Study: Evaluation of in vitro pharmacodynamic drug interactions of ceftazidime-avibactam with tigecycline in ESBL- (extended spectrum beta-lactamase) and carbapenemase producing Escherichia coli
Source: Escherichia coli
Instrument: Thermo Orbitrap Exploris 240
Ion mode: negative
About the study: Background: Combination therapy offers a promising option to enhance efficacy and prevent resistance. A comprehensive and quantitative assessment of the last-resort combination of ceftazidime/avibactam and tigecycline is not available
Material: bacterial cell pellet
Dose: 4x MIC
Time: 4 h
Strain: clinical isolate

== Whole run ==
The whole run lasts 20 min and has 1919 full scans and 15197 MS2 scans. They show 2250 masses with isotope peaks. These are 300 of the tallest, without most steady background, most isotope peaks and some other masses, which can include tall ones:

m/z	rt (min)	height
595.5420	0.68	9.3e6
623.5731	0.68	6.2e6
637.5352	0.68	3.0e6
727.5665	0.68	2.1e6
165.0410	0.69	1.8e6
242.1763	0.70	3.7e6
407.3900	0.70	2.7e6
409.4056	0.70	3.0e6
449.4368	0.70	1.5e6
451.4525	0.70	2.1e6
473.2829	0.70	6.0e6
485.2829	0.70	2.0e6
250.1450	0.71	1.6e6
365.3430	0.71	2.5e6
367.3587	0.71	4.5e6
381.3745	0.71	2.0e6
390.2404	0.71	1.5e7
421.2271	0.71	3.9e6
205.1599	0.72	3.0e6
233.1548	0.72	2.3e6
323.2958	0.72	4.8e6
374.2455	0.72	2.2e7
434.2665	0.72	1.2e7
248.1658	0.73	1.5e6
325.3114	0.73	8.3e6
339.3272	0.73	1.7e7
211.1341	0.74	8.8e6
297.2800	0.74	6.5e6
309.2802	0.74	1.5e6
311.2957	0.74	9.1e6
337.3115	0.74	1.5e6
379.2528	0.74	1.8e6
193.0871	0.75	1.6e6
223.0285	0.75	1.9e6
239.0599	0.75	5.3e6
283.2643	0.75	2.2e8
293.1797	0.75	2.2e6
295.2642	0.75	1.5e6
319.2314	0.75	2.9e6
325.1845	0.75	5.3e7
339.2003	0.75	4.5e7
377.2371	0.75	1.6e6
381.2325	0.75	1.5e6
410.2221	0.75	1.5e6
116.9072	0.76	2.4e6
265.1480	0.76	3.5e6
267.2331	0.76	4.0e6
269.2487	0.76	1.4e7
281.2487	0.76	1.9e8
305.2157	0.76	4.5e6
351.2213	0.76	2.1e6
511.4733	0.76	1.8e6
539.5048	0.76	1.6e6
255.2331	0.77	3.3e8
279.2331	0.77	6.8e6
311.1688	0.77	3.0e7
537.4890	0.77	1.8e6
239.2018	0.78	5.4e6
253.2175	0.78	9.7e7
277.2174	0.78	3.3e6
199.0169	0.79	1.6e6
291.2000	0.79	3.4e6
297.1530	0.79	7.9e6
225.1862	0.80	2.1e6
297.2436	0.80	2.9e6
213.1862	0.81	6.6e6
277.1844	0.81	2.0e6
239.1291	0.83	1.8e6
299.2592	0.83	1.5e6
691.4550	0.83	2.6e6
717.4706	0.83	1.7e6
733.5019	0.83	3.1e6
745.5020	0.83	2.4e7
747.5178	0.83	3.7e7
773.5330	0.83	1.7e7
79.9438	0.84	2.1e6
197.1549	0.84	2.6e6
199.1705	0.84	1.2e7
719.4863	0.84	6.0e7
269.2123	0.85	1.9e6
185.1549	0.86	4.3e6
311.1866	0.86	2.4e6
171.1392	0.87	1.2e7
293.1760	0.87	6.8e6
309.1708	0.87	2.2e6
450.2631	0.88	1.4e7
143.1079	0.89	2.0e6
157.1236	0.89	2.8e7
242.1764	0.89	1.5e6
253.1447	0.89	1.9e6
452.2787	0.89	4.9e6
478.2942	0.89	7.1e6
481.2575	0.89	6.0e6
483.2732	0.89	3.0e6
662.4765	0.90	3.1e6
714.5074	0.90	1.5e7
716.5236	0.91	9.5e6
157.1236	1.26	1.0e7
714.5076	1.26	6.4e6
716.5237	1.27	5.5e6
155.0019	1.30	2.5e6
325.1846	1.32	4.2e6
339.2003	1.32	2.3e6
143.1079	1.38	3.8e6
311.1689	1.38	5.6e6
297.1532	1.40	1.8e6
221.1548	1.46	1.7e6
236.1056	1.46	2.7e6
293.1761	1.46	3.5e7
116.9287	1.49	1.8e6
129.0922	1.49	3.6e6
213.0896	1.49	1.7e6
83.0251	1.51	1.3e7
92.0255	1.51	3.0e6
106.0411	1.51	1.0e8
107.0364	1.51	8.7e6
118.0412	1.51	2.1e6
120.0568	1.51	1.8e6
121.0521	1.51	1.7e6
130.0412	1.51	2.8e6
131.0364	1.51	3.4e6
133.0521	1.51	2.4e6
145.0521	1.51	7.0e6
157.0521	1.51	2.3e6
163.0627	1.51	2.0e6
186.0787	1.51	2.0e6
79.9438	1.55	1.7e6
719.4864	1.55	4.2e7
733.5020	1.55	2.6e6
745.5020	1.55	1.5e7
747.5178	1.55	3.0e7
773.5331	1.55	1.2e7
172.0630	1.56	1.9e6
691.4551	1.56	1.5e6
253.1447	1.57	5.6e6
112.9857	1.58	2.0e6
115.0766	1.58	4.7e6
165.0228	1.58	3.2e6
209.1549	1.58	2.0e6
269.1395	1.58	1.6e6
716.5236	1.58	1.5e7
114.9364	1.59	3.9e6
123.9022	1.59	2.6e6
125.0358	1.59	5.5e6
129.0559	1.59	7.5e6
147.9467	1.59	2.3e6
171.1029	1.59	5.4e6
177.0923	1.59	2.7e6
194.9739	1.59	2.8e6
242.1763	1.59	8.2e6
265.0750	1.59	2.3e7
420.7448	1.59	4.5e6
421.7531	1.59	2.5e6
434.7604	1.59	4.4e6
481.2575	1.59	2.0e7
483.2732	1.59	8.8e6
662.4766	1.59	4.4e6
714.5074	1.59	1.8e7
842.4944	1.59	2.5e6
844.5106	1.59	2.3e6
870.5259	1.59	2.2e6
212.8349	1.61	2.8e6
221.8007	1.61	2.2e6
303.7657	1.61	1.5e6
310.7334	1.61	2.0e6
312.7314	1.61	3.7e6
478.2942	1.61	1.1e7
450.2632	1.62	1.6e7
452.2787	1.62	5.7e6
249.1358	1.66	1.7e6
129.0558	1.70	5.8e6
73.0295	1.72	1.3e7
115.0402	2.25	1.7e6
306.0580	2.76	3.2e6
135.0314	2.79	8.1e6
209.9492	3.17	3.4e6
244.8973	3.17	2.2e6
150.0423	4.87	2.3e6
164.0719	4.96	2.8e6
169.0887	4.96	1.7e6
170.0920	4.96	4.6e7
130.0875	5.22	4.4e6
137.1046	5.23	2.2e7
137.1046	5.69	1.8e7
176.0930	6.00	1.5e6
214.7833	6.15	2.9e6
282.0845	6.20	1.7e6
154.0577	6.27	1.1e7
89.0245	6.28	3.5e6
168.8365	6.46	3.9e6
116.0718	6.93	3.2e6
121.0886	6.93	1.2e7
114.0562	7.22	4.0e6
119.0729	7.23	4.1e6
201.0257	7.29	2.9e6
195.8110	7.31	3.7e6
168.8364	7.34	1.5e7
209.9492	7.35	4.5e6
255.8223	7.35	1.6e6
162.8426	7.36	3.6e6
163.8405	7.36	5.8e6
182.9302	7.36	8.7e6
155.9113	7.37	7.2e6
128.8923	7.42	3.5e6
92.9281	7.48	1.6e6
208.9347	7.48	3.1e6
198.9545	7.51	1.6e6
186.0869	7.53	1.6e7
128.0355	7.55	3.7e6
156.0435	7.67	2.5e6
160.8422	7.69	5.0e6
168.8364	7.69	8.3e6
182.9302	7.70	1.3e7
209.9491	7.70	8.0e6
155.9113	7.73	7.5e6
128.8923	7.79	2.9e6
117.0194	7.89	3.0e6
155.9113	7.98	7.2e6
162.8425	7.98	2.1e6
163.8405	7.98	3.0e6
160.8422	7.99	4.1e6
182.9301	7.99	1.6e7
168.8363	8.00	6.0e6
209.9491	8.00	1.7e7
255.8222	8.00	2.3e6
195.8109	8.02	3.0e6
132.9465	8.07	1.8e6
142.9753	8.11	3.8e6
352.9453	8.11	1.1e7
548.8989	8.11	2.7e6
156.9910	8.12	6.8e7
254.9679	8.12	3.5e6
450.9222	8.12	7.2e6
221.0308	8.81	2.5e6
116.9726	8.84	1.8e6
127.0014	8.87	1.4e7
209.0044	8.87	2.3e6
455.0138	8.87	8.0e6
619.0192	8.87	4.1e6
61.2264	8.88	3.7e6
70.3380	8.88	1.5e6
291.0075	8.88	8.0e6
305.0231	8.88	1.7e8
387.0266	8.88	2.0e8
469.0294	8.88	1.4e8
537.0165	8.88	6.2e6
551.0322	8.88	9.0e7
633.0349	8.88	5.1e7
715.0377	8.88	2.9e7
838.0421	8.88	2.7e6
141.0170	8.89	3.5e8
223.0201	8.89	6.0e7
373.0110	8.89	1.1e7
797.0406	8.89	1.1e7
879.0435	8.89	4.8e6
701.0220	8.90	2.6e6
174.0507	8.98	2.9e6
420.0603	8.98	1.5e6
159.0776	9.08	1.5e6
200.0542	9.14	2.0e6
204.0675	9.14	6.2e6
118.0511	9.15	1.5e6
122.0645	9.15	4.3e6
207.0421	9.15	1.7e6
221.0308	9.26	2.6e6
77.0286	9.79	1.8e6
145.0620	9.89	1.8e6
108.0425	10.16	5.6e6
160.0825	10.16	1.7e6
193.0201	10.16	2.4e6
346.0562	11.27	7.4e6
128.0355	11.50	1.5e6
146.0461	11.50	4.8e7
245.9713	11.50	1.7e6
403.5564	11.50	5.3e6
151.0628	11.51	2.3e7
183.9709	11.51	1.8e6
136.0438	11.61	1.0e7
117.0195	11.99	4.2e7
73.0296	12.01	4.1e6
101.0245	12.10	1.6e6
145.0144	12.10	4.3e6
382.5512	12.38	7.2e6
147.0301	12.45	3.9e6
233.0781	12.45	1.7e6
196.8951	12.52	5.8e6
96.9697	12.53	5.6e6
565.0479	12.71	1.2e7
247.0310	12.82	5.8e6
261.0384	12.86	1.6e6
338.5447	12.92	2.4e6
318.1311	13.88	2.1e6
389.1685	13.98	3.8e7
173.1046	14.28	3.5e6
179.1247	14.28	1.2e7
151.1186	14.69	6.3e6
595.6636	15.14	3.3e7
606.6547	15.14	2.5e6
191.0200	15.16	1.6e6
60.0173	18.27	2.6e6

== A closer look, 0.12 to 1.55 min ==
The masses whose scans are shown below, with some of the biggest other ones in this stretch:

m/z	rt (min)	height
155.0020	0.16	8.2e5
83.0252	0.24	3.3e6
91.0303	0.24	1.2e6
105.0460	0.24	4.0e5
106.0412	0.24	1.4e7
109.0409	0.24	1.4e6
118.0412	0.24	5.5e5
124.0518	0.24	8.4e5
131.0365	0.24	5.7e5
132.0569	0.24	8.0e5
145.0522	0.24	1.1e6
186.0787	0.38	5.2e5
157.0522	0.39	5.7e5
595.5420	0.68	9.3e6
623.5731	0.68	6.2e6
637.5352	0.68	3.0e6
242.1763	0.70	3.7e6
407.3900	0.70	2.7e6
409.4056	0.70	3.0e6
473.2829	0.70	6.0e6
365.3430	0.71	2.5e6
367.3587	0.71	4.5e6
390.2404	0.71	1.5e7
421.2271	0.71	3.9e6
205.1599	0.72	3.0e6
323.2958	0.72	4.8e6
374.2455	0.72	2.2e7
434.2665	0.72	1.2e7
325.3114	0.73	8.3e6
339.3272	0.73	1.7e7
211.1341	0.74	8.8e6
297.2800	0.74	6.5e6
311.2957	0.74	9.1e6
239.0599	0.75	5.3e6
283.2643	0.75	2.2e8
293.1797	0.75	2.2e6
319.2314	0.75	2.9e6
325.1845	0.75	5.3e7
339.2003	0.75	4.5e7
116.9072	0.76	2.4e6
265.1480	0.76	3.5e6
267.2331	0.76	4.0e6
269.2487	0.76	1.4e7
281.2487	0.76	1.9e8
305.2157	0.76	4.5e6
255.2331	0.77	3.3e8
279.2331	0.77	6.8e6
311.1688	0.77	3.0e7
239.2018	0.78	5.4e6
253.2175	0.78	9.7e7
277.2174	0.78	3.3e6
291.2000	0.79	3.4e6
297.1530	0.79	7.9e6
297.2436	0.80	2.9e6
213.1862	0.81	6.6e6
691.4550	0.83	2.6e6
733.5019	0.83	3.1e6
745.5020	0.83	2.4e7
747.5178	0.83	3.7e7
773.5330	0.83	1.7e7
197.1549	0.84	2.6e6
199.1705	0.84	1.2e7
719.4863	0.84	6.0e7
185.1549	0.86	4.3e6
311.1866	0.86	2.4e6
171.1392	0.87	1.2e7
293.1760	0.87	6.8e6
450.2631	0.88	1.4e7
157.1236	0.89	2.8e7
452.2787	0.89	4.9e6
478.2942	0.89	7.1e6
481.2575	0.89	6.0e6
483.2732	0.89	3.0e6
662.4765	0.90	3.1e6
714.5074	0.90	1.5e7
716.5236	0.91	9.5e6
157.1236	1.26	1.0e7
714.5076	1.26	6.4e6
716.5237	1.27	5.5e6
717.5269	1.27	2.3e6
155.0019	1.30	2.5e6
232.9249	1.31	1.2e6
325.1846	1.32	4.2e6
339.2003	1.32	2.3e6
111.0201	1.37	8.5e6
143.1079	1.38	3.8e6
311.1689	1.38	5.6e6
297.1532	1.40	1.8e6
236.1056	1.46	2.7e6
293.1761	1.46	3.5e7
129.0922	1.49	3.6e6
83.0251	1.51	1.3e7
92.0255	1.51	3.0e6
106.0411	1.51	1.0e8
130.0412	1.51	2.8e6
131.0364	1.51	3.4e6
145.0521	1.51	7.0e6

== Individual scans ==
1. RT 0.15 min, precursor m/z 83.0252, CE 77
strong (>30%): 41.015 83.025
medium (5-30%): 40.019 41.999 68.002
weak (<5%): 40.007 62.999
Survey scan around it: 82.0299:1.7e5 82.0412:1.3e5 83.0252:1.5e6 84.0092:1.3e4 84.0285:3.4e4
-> The ion is C3H3N2O-. (p = 1.00).
Peak assignments: 40.019: C2H2N-; 41.999: CNO-; 68.002: C2N2O-•; 83.025: precursor

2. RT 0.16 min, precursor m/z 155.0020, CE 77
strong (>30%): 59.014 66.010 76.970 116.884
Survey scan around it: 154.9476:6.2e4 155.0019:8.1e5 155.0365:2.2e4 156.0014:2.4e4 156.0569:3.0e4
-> The ion is C3H7O5S-. (p = 0.92).
Structure candidates for C3H8O5S [M-H]-, most likely first: methyl 2,2-dihydroxyethanesulfonate, COS(=O)(=O)CC(O)O 8%; methyl 1,2-dihydroxyethanesulfonate, COS(=O)(=O)C(O)CO 4%; 1,3-dihydroxypropan-2-yl hydrogen sulfite, O=S(O)OC(CO)CO 4%; something else 84%
Peak assignments: 59.014: C2H3O2-; 76.970: CHO2S-

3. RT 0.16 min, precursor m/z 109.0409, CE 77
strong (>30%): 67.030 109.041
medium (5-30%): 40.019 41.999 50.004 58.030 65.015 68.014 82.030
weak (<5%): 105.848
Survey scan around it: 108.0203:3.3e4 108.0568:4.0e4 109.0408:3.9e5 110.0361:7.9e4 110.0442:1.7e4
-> Likely formula C5H6N2O ([M-H]-, ion C5H5N2O-). (p = 0.99).
Structure candidates for C5H6N2O [M-H]-, most likely first: N-[(Z)-2-cyanoethenyl]acetamide, CC(=O)NC=CC#N 31%; N-(1-cyanoethenyl)acetamide, C=C(C#N)NC(C)=O 8%; something else 61%
Peak assignments: 40.019: C2H2N-; 41.999: CNO-; 50.004: C3N-; 65.015: C3HN2-; 67.030: C3H3N2-; 68.014: C3H2NO-; 82.030: C4H4NO-; 109.041: precursor

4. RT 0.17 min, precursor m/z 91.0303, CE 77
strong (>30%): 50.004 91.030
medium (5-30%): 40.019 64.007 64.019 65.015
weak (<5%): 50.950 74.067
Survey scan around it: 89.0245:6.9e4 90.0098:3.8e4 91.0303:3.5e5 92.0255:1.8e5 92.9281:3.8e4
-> The ion is C5H3N2-. (p = 1.00).
Peak assignments: 50.004: C3N-; 64.007: C3N2-•; 64.019: C4H2N-; 65.015: C3HN2-; 91.030: precursor

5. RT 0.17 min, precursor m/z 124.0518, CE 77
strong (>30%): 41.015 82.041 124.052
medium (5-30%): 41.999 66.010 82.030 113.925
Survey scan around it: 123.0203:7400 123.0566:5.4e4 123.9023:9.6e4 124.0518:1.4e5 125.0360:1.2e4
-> Likely formula C5H7N3O ([M-H]-, ion C5H6N3O-). (p = 0.99).
Structure candidates for C5H7N3O [M-H]-, most likely first: CC1=NC(=N)NC(=O)C1 (in silico) 6%; 6-amino-2-imino-3H-pyridin-4-ol, N=C1CC(O)=CC(N)=N1 4%; something else 90%
Peak assignments: 41.999: CNO-; 82.030: C4H4NO-; 82.041: C3H4N3-; 124.052: precursor

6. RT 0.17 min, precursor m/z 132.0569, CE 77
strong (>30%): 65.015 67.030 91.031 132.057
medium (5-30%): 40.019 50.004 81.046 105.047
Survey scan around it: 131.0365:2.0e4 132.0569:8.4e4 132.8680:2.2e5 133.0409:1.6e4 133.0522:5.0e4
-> The ion is C7H6N3-. (p = 1.00).
Peak assignments: 40.019: C2H2N-; 50.004: C3N-; 65.015: C3HN2-; 67.030: C3H3N2-; 91.031: C5H3N2-; 105.047: C6H5N2-; 132.057: precursor

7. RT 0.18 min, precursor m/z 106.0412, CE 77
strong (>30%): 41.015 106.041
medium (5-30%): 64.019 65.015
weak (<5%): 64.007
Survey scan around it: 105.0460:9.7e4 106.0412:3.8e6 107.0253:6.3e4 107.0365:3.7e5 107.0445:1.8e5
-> Likely formula C5H5N3 ([M-H]-, ion C5H4N3-). (p = 0.90).
Structure candidates for C5H5N3 [M-H]-, most likely first: 5-ethynyl-1H-imidazol-2-amine, C#Cc1cnc(N)[nH]1 6%; CC(CC#N)=NC#N (in silico) 4%; something else 90%
Peak assignments: 64.019: C4H2N-; 65.015: C3HN2-; 106.041: precursor

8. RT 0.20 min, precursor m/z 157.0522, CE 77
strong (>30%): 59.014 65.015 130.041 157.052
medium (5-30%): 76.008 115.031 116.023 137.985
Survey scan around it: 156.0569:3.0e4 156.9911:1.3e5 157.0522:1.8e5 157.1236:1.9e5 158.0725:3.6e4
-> Likely formula C8H6N4 ([M-H]-, ion C8H5N4-). (p = 0.92).
Structure candidates for C8H6N4 [M-H]-, most likely first: [3-(cyanoamino)phenyl]cyanamide, N#CNc1cccc(NC#N)c1 5%; [2-(cyanoamino)phenyl]cyanamide, N#CNc1ccccc1NC#N 5%; quinoxaline-2,3-diimine, N=C1N=c2ccccc2=NC1=N 5%; [4-(cyanoamino)phenyl]cyanamide, N#CNc1ccc(NC#N)cc1 4%; something else 81%
Peak assignments: 65.015: C3HN2-; 130.041: C7H4N3-; 157.052: precursor

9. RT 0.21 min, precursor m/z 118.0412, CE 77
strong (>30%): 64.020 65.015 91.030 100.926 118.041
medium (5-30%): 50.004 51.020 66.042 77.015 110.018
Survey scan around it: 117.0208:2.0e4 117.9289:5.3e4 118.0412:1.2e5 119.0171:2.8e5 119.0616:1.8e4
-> Likely formula C6H5N3 ([M-H]-, ion C6H4N3-). (p = 0.95).
Structure candidates for C6H5N3 [M-H]-, most likely first: 5H-pyrrolo[2,3-b]pyrazine, c1cnc2[nH]ccc2n1 7%; propane-1,1,3-tricarbonitrile, N#CCCC(C#N)C#N 5%; Pyrazolopyrimidine, c1cnc2ccnn2c1 3%; something else 85%
Peak assignments: 50.004: C3N-; 64.020: C4H2N-; 65.015: C3HN2-; 77.015: C4HN2-; 91.030: C5H3N2-; 118.041: precursor

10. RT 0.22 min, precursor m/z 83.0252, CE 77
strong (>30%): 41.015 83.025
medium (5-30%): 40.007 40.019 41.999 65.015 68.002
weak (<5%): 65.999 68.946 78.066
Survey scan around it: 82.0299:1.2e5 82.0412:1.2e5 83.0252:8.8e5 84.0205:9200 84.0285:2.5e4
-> The ion is C3H3N2O-. (p = 1.00).
Peak assignments: 40.019: C2H2N-; 41.999: CNO-; 65.015: C3HN2-; 65.999: C3NO-; 68.002: C2N2O-•; 83.025: precursor

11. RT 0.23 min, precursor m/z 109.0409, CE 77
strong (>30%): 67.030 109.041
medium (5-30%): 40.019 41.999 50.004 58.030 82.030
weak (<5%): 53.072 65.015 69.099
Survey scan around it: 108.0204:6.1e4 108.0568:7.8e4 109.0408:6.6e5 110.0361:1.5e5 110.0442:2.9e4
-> Likely formula C5H6N2O ([M-H]-, ion C5H5N2O-). (p = 0.99).
Structure candidates for C5H6N2O [M-H]-, most likely first: N-[(Z)-2-cyanoethenyl]acetamide, CC(=O)NC=CC#N 31%; N-(1-cyanoethenyl)acetamide, C=C(C#N)NC(C)=O 8%; something else 61%
Peak assignments: 40.019: C2H2N-; 41.999: CNO-; 50.004: C3N-; 65.015: C3HN2-; 67.030: C3H3N2-; 82.030: C4H4NO-; 109.041: precursor

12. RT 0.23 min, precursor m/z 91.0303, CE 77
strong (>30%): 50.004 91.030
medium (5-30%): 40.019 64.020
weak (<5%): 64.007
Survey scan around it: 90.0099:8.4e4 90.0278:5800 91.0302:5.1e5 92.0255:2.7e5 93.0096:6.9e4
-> The ion is C5H3N2-. (p = 1.00).
Peak assignments: 50.004: C3N-; 64.007: C3N2-•; 64.020: C4H2N-; 91.030: precursor

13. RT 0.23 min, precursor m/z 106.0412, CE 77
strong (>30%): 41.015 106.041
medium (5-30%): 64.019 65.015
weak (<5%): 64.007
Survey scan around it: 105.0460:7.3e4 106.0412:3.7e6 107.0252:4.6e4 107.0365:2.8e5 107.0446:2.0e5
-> Likely formula C5H5N3 ([M-H]-, ion C5H4N3-). (p = 0.90).
Structure candidates for C5H5N3 [M-H]-, most likely first: 5-ethynyl-1H-imidazol-2-amine, C#Cc1cnc(N)[nH]1 6%; CC(CC#N)=NC#N (in silico) 4%; something else 90%
Peak assignments: 64.019: C4H2N-; 65.015: C3HN2-; 106.041: precursor

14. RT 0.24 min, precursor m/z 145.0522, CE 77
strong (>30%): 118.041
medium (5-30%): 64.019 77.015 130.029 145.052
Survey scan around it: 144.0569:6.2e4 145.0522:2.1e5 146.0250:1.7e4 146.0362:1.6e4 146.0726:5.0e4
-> Likely formula C7H6N4 ([M-H]-, ion C7H5N4-). (p = 0.98).
Peak assignments: 64.019: C4H2N-; 77.015: C4HN2-; 118.041: C6H4N3-; 145.052: precursor

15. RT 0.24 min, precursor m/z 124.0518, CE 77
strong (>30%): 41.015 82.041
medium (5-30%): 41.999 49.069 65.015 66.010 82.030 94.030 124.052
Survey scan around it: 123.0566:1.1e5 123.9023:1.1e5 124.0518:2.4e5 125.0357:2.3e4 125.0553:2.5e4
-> The ion is C5H6N3O-. (p = 1.00).
Peak assignments: 41.999: CNO-; 65.015: C3HN2-; 82.030: C4H4NO-; 82.041: C3H4N3-; 124.052: precursor

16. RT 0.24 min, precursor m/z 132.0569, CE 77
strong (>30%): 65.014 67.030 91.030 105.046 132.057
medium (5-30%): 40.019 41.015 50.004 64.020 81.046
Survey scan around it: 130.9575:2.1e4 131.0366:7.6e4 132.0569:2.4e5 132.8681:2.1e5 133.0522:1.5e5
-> The ion is C7H6N3-. (p = 1.00).
Peak assignments: 40.019: C2H2N-; 50.004: C3N-; 64.020: C4H2N-; 65.014: C3HN2-; 67.030: C3H3N2-; 91.030: C5H3N2-; 105.046: C6H5N2-; 132.057: precursor

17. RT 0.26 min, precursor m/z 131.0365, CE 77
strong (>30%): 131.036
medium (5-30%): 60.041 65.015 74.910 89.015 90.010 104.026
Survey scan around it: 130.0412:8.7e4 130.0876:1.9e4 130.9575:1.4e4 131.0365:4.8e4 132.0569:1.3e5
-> The ion is C6H3N4-. (p = 1.00).
Peak assignments: 65.015: C3HN2-; 90.010: C4N3-; 131.036: precursor

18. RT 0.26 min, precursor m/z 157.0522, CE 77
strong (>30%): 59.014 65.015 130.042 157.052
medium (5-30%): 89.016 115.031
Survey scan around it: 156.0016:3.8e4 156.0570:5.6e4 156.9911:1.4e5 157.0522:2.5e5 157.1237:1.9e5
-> Likely formula C8H6N4 ([M-H]-, ion C8H5N4-). (p = 0.93).
Structure candidates for C8H6N4 [M-H]-, most likely first: [3-(cyanoamino)phenyl]cyanamide, N#CNc1cccc(NC#N)c1 5%; [2-(cyanoamino)phenyl]cyanamide, N#CNc1ccccc1NC#N 5%; quinoxaline-2,3-diimine, N=C1N=c2ccccc2=NC1=N 5%; [4-(cyanoamino)phenyl]cyanamide, N#CNc1ccc(NC#N)cc1 4%; something else 81%
Peak assignments: 65.015: C3HN2-; 130.042: C7H4N3-; 157.052: precursor

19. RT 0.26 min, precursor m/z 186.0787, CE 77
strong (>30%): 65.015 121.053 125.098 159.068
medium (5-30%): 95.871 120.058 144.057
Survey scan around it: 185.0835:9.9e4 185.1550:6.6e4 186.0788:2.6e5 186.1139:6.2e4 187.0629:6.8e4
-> Likely formula C9H9N5 ([M-H]-, ion C9H8N5-). (p = 0.94).
Peak assignments: 65.015: C3HN2-; 120.058: C6H6N3-; 121.053: C5H5N4-; 144.057: C8H6N3-; 159.068: C8H7N4-

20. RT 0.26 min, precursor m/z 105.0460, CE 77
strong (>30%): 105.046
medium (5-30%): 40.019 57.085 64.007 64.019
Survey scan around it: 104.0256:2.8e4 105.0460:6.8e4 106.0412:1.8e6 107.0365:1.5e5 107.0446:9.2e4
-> The ion is C6H5N2-. (p = 0.95).
Peak assignments: 40.019: C2H2N-; 64.007: C3N2-•; 64.019: C4H2N-; 105.046: precursor

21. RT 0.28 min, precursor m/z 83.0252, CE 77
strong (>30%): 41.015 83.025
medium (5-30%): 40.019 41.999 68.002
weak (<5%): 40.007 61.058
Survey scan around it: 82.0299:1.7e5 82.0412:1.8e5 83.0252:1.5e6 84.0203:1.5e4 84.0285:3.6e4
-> The ion is C3H3N2O-. (p = 1.00).
Peak assignments: 40.019: C2H2N-; 41.999: CNO-; 68.002: C2N2O-•; 83.025: precursor

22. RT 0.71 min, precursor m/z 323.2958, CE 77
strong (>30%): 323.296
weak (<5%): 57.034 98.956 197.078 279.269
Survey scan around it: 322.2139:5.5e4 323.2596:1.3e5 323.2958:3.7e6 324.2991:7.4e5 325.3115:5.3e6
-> Likely formula C21H40O2 ([M-H]-, ion C21H39O2-). (p = 0.99).
Peak assignments: 57.034: C3H5O-; 279.269: C19H35O-; 323.296: precursor

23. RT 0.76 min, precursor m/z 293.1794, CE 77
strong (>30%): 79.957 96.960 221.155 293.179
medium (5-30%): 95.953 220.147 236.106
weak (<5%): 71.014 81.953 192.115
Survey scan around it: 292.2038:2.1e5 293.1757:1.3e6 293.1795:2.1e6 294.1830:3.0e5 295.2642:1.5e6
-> C14H30O4S, seen as [M-H]-. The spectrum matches Myristyl sulfate, CCCCCCCCCCCCCCOS(=O)(=O)O (MSI level 2). Chain, branch and double-bond positions are not determined.
Peak assignments: 71.014: C3H3O2-; 96.960: HO4S-; 221.155: C14H21O2-; 293.179: precursor

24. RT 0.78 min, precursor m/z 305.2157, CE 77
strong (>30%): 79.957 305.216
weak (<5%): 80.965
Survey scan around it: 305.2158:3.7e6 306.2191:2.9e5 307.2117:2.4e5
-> [M-H]- of C16H34O3S; probably 1-Hexadecanesulfonic acid, CCCCCCCCCCCCCCCCS(=O)(=O)O or a near isomer. (p = 0.80) Class: Organic sulfonic acids and derivatives.

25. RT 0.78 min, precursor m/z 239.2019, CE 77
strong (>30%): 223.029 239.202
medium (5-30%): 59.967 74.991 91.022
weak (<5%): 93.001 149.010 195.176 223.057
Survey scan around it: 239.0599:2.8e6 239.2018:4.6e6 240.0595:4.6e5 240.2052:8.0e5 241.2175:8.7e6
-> The ion is C15H27O2-. Much of the strong signal is not assigned to this ion.

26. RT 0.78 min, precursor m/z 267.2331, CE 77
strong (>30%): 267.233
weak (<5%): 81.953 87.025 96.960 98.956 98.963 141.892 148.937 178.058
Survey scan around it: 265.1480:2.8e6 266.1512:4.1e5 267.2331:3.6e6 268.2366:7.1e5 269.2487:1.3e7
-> The ion is C17H31O2-. Possibly formed in the source.

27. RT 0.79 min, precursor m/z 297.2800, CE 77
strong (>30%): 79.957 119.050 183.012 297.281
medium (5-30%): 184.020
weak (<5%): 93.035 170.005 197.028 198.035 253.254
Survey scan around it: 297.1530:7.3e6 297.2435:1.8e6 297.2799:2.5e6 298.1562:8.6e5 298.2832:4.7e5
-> The ion is C19H37O2-. The spectrum may be mixed.

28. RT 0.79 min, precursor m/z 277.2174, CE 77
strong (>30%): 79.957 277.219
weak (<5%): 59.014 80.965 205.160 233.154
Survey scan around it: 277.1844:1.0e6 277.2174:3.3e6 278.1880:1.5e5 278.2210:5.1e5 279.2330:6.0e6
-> Likely formula C18H30O2 ([M-H]-, ion C18H29O2-).

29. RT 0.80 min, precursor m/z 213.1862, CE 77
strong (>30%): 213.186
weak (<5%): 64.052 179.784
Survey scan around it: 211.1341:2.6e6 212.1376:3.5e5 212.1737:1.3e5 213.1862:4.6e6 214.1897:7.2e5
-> The ion is C13H25O2-. A better scan would help confirm this.

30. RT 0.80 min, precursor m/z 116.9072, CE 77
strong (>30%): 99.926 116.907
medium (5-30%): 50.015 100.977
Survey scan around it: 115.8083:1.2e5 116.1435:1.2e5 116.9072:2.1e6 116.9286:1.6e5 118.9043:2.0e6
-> The ion is CCl3-. A better scan would help confirm this.

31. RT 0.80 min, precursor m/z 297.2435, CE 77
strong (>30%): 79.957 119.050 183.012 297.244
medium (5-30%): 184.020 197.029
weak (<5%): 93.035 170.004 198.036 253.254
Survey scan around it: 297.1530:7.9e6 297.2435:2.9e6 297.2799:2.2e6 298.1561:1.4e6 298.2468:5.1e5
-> Likely formula C18H34O3 ([M-H]-, ion C18H33O3-). The spectrum may be mixed.

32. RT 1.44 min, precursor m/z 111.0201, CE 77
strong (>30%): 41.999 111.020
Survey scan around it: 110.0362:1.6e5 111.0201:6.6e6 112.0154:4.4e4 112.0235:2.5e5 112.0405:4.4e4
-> The ion is C4H3N2O2-. A better scan would help confirm this. (p = 0.98).
Peak assignments: 41.999: CNO-; 111.020: precursor

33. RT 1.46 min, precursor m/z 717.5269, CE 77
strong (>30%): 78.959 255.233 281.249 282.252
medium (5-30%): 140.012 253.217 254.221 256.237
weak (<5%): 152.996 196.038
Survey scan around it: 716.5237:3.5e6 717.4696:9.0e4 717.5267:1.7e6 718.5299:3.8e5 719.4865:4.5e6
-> Likely the lipid PE 34:1 (C39H76NO8P, [M-H]-). What was isolated is the M+1 isotope of that ion. (p = 0.79)

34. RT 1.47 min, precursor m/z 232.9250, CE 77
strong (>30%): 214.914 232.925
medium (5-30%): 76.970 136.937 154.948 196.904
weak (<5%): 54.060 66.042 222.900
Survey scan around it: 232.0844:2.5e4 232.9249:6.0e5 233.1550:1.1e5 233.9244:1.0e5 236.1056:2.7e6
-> Likely inorganic or metal-containing ion. (p = 0.80)

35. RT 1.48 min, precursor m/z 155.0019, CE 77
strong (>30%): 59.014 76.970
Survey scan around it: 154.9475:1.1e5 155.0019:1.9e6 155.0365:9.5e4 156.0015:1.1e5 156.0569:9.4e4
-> Tentative composition C3H7O5S-. (p = 0.72).
Structure candidates, most likely first: LLQ, O=S(=O)(O)CC(O)CO as [M-H]- 6%; methyl hydroxymethanesulfinate, COS(=O)CO as [M+HCOO]- 4%; 1,2,3-trihydroxypropane-1-sulfinic acid, O=S(O)C(O)C(O)CO as [M-H]- 4%; something else 86%
Peak assignments: 59.014: C2H3O2-; 76.970: CHO2S-

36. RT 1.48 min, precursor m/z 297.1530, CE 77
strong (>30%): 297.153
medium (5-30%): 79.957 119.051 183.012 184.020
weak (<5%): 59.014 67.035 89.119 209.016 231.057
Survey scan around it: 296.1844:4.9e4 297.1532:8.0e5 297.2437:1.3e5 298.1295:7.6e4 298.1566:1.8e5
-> Tentatively 4-decan-3-ylbenzenesulfonic acid, CCCCCCCC(CC)c1ccc(S(=O)(=O)O)cc1 or a related isomer (C16H26O3S, [M-H]-). (p = 0.51). Class: Benzene and substituted derivatives.
Structure candidates for C16H26O3S [M-H]-, most likely first: 4-decan-3-ylbenzenesulfonic acid, CCCCCCCC(CC)c1ccc(S(=O)(=O)O)cc1 26%; 4-decan-5-ylbenzenesulfonic acid, CCCCCC(CCCC)c1ccc(S(=O)(=O)O)cc1 13%; C10-LAS, CCCCCCC(CCC)c1ccc(S(=O)(=O)O)cc1 10%; 4-decan-2-ylbenzenesulfonic acid, CCCCCCCCC(C)c1ccc(S(=O)(=O)O)cc1 9%; something else 42%
Peak assignments: 59.014: C2H3O2-; 119.051: C8H7O-; 183.012: C8H7O3S-; 184.020: C8H8O3S-•; 297.153: precursor

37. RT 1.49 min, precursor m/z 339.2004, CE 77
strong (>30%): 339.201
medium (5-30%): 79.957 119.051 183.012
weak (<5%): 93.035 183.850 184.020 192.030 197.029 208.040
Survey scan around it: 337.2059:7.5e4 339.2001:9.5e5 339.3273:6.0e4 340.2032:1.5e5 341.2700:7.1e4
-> Likely calcium adduct ion: CaC13H35N2O3S-. (p = 0.50)

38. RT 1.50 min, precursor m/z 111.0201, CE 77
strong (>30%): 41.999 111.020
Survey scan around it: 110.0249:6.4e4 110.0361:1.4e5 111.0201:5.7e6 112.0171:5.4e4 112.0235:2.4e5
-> The ion is C4H3N2O2-. A better scan would help confirm this. (p = 0.98).
Peak assignments: 41.999: CNO-; 111.020: precursor

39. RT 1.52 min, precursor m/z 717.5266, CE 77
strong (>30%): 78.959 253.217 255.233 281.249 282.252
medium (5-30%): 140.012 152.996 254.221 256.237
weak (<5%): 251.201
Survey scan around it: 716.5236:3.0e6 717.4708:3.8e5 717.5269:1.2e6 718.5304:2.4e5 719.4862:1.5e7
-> Likely the lipid PE 34:1 (C39H76NO8P, [M-H]-). What was isolated is the M+1 isotope of that ion. (p = 0.79)

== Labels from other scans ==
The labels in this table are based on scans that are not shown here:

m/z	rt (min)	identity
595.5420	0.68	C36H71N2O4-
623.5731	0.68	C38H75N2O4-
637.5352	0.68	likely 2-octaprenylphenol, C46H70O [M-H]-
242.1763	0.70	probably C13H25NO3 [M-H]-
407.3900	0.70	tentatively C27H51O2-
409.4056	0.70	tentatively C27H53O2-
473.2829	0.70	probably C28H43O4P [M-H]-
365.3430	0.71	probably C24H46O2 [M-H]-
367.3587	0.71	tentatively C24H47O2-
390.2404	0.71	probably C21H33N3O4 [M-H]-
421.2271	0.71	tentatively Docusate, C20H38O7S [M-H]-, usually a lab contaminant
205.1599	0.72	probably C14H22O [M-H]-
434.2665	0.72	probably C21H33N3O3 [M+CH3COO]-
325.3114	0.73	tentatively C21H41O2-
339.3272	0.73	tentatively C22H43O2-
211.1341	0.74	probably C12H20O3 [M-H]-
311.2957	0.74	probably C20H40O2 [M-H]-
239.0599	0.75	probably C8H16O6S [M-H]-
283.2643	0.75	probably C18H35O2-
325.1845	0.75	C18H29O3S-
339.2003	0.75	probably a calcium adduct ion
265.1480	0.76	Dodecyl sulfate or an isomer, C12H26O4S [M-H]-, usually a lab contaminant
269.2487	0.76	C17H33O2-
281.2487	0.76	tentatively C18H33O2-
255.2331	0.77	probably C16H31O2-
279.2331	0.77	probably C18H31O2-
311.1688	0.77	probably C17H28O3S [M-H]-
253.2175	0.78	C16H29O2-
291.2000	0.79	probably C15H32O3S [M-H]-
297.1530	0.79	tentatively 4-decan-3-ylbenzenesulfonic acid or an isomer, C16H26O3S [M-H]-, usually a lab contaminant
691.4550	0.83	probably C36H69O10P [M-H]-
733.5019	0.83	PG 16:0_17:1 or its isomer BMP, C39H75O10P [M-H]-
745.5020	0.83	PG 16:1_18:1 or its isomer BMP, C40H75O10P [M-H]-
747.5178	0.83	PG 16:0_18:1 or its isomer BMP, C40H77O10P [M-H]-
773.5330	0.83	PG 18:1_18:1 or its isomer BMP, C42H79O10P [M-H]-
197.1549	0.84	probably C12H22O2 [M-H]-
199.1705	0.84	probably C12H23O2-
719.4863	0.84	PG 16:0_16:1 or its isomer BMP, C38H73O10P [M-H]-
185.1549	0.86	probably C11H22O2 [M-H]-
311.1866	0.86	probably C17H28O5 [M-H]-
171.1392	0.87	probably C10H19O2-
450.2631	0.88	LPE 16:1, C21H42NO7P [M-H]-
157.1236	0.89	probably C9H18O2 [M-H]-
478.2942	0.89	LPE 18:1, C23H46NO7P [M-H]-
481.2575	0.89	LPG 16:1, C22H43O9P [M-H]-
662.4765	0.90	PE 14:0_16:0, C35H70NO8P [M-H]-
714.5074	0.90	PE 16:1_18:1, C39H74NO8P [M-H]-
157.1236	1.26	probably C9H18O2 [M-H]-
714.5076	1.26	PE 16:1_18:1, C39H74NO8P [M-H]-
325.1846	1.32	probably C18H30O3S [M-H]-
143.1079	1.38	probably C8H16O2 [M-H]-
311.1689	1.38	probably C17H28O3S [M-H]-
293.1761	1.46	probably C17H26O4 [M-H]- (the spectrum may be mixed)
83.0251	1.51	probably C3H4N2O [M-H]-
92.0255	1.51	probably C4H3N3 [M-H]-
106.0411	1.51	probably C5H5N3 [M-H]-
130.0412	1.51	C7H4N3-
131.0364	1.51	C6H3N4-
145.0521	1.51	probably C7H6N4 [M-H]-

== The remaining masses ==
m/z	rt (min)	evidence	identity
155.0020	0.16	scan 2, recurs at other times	C3H7O5S- (perhaps background, or a peak's tail)
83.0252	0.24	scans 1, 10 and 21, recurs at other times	C3H3N2O- (perhaps background, or a peak's tail)
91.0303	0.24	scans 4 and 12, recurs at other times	C5H3N2- (perhaps background, or a peak's tail)
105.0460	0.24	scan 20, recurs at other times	C6H5N2- (perhaps background, or a peak's tail)
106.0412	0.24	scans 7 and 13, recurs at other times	probably C5H5N3 [M-H]- (perhaps background, or a peak's tail)
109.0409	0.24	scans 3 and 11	probably C5H6N2O [M-H]-
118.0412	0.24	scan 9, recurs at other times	probably C6H5N3 [M-H]- (perhaps background, or a peak's tail)
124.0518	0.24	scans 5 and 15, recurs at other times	probably C5H7N3O [M-H]- (perhaps background, or a peak's tail)
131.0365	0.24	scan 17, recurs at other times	C6H3N4- (perhaps background, or a peak's tail)
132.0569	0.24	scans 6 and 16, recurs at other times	C7H6N3- (perhaps background, or a peak's tail)
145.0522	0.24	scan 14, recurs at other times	probably C7H6N4 [M-H]- (perhaps background, or a peak's tail)
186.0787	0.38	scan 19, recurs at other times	probably C9H9N5 [M-H]- (perhaps background, or a peak's tail)
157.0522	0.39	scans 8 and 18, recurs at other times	probably C8H6N4 [M-H]- (perhaps background, or a peak's tail)
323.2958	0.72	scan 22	probably C21H40O2 [M-H]-
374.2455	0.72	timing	probably [M-H]- of the molecule that gives 434.2665 (C21H33N3O3)
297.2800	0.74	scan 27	probably C19H37O2- (the spectrum may be mixed)
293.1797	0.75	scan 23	putatively Myristyl sulfate or an isomer, C14H30O4S [M-H]-, usually a lab contaminant
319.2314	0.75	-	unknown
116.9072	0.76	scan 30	probably CCl3-
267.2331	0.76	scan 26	probably C17H31O2-
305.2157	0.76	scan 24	likely 1-Hexadecanesulfonic acid or an isomer, C16H34O3S [M-H]-, usually a lab contaminant
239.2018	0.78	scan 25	probably C15H27O2- (the spectrum may be mixed)
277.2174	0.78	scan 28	probably C18H30O2 [M-H]-
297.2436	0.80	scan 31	probably C18H34O3 [M-H]- (the spectrum may be mixed)
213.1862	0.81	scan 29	probably C13H25O2-
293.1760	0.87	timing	probably [M-H-H2O]- of the molecule that gives 311.1866 (C17H28O5)
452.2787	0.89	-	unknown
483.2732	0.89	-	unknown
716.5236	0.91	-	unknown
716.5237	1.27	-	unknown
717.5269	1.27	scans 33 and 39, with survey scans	probably an isotope peak of 716.5237
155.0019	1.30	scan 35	tentatively C3H7O5S-
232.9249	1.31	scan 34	probably an inorganic or metal-containing ion
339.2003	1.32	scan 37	probably a calcium adduct ion
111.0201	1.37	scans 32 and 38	probably C4H3N2O2-
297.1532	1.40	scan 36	tentatively 4-decan-3-ylbenzenesulfonic acid or an isomer, C16H26O3S [M-H]-, usually a lab contaminant
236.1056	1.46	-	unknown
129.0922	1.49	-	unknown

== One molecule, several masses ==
- At 0.72 min, 2 masses probably come from one molecule, C21H33N3O3: 434.2665 [M+CH3COO]- and 374.2455 [M-H]-.
- At 0.86 min, 2 masses probably come from one molecule, C17H28O5: 311.1866 [M-H]- and 293.1760 [M-H-H2O]-.